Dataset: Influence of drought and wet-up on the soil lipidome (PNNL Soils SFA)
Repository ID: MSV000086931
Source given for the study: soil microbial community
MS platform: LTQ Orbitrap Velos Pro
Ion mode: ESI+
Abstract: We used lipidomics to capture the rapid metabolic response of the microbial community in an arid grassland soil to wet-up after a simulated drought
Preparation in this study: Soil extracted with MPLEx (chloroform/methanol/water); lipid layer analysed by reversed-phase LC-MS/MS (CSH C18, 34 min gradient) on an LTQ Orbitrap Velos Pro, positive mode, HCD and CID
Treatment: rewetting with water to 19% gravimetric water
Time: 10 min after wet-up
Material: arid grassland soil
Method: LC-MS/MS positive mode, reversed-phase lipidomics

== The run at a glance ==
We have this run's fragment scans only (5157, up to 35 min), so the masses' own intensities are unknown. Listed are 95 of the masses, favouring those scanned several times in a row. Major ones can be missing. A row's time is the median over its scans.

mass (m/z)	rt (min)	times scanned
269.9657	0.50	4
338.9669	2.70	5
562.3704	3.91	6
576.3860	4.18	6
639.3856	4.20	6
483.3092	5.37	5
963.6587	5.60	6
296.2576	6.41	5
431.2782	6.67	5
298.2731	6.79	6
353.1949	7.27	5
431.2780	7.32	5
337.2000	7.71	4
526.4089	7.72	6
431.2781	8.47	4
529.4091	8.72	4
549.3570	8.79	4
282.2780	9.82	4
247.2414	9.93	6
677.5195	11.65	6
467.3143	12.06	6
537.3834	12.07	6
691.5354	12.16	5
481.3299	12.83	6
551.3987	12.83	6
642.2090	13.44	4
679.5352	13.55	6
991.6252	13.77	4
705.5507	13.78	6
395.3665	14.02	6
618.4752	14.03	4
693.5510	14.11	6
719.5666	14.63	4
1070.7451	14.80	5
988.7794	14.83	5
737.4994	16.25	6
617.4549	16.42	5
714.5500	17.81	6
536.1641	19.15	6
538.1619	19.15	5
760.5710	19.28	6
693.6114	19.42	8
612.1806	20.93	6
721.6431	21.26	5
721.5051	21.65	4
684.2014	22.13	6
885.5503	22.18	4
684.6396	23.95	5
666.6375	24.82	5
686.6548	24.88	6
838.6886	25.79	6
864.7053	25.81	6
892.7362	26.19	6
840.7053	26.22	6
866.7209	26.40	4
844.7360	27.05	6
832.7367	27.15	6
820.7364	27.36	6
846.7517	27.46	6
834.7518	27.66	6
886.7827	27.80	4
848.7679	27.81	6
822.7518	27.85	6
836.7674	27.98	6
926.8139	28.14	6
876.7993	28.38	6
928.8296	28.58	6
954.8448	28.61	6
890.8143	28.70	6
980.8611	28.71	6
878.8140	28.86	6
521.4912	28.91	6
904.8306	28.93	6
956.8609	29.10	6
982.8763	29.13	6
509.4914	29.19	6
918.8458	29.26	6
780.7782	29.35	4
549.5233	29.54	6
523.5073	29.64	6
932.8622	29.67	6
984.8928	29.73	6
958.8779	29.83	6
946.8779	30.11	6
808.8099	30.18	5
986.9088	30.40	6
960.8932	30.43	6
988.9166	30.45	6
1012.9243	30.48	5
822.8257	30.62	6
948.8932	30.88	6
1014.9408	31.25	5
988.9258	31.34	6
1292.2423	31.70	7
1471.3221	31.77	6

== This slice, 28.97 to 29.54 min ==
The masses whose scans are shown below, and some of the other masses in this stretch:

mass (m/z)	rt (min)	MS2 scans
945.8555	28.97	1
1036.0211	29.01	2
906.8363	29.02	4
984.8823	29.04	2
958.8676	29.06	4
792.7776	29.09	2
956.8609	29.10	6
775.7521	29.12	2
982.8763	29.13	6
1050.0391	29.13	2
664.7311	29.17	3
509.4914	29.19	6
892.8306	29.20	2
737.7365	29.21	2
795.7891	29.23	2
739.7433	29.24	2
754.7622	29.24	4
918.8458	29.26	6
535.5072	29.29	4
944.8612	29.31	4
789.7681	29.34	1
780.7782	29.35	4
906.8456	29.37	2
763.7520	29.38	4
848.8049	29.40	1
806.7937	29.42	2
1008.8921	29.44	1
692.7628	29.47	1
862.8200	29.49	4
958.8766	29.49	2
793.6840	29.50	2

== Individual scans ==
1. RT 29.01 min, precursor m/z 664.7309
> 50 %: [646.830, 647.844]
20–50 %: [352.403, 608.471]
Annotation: Reads as inorganic or metal-containing ion. A better scan would help confirm this. (p = 0.78)

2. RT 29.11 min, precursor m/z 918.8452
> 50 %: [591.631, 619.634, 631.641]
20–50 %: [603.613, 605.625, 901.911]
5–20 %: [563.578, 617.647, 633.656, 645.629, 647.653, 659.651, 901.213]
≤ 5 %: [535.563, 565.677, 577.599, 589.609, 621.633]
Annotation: Best ion formula, uncertain: C58H112NO6+.

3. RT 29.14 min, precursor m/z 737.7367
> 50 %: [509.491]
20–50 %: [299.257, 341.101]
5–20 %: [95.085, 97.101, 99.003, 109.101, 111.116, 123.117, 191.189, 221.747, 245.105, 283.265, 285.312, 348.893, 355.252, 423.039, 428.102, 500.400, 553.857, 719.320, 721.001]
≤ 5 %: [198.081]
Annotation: Best ion formula, uncertain: C48H97O4+. A better scan would help confirm this. (p = 0.78).
Peak formulas, by exact mass:
m/z 509.491 C33H65O3+
m/z 299.257 C18H35O3+
m/z 123.117 C9H15+
m/z 111.116 C8H15+
m/z 109.101 C8H13+
m/z 97.101 C7H13+
m/z 95.085 C7H11+

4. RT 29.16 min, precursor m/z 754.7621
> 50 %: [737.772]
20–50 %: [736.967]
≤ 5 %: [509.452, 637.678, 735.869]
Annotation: Best ion formula, uncertain: C48H100NO4+. A better scan would help confirm this. Some main peaks are unassigned, so the spectrum may be mixed.

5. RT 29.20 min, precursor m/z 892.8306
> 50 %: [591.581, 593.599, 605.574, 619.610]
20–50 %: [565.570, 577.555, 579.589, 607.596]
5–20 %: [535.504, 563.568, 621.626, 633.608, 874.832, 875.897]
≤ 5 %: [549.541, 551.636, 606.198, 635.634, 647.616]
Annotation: Best ion formula, uncertain: C56H110NO6+. A better scan would help confirm this.

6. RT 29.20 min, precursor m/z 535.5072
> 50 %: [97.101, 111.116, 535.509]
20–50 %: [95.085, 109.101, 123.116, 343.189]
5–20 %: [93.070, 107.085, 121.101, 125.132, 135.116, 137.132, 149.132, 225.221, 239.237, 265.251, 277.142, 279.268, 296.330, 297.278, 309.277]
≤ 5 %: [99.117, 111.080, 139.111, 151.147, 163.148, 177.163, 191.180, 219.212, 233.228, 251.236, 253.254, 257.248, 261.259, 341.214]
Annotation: Formula candidates: C35H67O3+ 0.72. Assuming C35H67O3+: fragment formulas: 309.277 C20H37O2+, 297.278 C19H37O2+, 279.268 C19H35O+, 265.251 C18H33O+, 251.236 C17H31O+, 239.237 C16H31O+, 225.221 C15H29O+, 151.147 C11H19+, 149.132 C11H17+, 137.132 C10H17+, 135.116 C10H15+, 125.132 C9H17+, 123.116 C9H15+, 121.101 C9H13+, 111.116 C8H15+, 109.101 C8H13+, 107.085 C8H11+, 99.117 C7H15+, 97.101 C7H13+, 95.085 C7H11+, 93.070 C7H9+.

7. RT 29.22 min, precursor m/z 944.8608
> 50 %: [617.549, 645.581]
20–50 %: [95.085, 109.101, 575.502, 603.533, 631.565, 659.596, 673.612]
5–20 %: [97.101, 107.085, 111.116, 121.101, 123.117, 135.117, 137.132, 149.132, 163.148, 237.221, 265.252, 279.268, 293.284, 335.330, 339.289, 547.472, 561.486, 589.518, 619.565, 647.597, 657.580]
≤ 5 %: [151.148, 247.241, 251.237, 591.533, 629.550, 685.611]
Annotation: Level 3: TG 57:3 | C60H110O6 | [M+NH4]+.
Peak formulas, by exact mass:
m/z 685.611 C45H81O4+
m/z 673.612 C44H81O4+
m/z 659.596 C43H79O4+
m/z 657.580 C43H77O4+
m/z 647.597 C42H79O4+
m/z 645.581 C42H77O4+
m/z 631.565 C41H75O4+
m/z 619.565 C40H75O4+
m/z 617.549 C40H73O4+
m/z 603.533 C39H71O4+
m/z 591.533 C38H71O4+
m/z 589.518 C38H69O4+
m/z 575.502 C37H67O4+
m/z 561.486 C36H65O4+
m/z 547.472 C35H63O4+
m/z 339.289 C21H39O3+
m/z 335.330 C23H43O+
m/z 293.284 C20H37O+
m/z 279.268 C19H35O+
m/z 265.252 C18H33O+
m/z 251.237 C17H31O+
m/z 247.241 C18H31+
m/z 237.221 C16H29O+
m/z 163.148 C12H19+
m/z 149.132 C11H17+
m/z 137.132 C10H17+
m/z 135.117 C10H15+
m/z 123.117 C9H15+
m/z 121.101 C9H13+
m/z 111.116 C8H15+
m/z 109.101 C8H13+
m/z 107.085 C8H11+
m/z 97.101 C7H13+
m/z 95.085 C7H11+

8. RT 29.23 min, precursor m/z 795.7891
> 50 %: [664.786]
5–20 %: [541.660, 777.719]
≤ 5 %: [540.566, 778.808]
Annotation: Best ion formula, uncertain: C50H103N2O4+. This ion alone may not settle the call.

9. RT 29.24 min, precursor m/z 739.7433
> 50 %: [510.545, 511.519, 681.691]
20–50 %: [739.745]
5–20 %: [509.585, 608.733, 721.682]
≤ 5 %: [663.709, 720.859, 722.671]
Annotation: Best ion formula, uncertain: C48H97O4+. The selected precursor is its M+2 isotope peak.

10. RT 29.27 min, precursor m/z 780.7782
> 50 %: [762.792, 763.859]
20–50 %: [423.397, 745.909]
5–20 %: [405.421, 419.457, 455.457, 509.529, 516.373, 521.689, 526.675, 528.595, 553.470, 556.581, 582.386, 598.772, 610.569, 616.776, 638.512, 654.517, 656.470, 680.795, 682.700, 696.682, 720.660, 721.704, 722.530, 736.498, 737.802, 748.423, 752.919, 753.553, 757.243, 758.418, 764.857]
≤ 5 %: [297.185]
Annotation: Best ion formula, uncertain: C50H102NO4+. A better scan would help confirm this.

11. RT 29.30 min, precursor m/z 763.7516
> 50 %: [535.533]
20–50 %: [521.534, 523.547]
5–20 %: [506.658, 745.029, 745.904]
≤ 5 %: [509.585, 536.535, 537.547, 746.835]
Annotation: Best ion formula, uncertain: C50H99O4+. A better scan would help confirm this.

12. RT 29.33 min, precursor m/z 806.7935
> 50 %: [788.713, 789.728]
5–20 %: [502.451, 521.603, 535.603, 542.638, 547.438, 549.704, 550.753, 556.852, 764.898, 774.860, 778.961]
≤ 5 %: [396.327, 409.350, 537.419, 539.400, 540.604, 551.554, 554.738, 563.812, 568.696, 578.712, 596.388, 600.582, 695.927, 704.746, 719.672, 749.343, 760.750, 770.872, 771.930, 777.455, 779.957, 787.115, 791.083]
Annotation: Best ion formula, uncertain: C52H104NO4+. A better scan would help confirm this.

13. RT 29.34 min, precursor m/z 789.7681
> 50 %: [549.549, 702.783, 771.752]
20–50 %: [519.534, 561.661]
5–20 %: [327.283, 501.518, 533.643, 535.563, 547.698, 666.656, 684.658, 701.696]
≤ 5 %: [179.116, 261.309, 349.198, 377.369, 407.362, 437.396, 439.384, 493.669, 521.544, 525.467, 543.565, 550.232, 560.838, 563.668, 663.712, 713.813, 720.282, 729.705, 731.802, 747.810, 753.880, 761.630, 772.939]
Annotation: Best ion formula, uncertain: C52H101O4+. This ion alone may not settle the call.

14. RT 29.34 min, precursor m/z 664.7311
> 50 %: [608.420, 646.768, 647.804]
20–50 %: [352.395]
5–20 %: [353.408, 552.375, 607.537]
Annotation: Reads as inorganic or metal-containing ion. A better scan would help confirm this. (p = 0.78)

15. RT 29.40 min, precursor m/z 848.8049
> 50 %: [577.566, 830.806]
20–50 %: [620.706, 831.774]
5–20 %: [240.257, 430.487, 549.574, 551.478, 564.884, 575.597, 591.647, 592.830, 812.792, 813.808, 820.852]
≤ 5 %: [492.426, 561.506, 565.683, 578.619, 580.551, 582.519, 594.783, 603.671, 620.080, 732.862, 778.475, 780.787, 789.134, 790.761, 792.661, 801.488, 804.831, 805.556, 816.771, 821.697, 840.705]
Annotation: Likely formula C54H105NO5 ([M+H]+, ion C54H106NO5+).

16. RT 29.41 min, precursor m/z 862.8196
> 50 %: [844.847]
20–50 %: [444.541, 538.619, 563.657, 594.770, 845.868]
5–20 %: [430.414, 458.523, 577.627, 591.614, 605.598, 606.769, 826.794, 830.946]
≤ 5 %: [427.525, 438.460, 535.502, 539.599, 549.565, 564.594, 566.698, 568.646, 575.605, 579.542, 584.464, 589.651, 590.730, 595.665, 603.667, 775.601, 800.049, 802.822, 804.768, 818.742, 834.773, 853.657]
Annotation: Best ion formula, uncertain: C55H108NO5+.

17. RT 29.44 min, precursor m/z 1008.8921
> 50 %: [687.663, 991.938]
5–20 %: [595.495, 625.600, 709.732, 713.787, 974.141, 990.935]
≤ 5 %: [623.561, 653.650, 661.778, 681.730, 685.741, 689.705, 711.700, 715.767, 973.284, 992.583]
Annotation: Best ion formula, uncertain: C65H118NO6+.

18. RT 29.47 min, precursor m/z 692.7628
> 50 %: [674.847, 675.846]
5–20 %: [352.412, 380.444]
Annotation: Reads as inorganic or metal-containing ion. (p = 0.65)

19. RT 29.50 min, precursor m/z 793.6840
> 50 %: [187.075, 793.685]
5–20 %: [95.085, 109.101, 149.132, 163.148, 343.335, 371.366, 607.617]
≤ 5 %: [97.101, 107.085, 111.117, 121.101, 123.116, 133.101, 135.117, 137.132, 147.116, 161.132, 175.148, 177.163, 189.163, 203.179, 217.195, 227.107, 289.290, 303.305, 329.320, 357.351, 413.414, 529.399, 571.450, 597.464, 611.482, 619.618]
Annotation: Likely formula C56H88O2 ([M+H]+, ion C56H89O2+). (p = 0.86).
Peak formulas, by exact mass:
m/z 793.685 precursor
m/z 619.618 C45H79+ loss of C11H10O2
m/z 607.617 C44H79+ loss of C12H10O2
m/z 371.366 C27H47+
m/z 357.351 C26H45+
m/z 343.335 C25H43+
m/z 187.075 C12H11O2+
m/z 163.148 C12H19+
m/z 161.132 C12H17+
m/z 149.132 C11H17+
m/z 135.117 C10H15+
m/z 123.116 C9H15+
m/z 109.101 C8H13+
m/z 95.085 C7H11+

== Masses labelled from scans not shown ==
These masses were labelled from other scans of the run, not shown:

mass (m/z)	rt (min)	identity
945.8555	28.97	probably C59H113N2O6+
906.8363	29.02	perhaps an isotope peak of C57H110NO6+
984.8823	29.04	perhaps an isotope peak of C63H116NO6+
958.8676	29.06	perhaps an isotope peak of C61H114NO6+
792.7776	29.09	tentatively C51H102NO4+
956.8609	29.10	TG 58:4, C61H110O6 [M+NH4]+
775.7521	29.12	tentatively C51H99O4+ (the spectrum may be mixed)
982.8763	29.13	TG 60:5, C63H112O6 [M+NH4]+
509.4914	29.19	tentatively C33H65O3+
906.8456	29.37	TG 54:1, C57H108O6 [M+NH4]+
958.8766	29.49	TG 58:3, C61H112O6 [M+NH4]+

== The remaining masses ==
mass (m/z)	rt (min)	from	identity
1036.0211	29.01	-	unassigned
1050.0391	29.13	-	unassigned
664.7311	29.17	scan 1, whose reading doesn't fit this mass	unassigned
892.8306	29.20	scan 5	tentatively C56H110NO6+
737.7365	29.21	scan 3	tentatively C48H97O4+
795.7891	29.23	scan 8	tentatively C50H103N2O4+
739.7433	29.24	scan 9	perhaps an isotope peak of C48H97O4+
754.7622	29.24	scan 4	tentatively C48H100NO4+ (the spectrum may be mixed)
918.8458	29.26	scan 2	tentatively C58H112NO6+
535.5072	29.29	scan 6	unassigned
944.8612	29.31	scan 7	TG 57:3, C60H110O6 [M+NH4]+
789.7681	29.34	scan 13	tentatively C52H101O4+
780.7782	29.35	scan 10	tentatively C50H102NO4+
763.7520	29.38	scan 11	tentatively C50H99O4+
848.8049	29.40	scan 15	probably C54H105NO5 [M+H]+
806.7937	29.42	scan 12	tentatively C52H104NO4+
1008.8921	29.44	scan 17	tentatively C65H118NO6+
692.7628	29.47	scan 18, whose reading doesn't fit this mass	unassigned
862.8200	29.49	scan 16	tentatively C55H108NO5+
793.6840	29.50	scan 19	probably C56H88O2 [M+H]+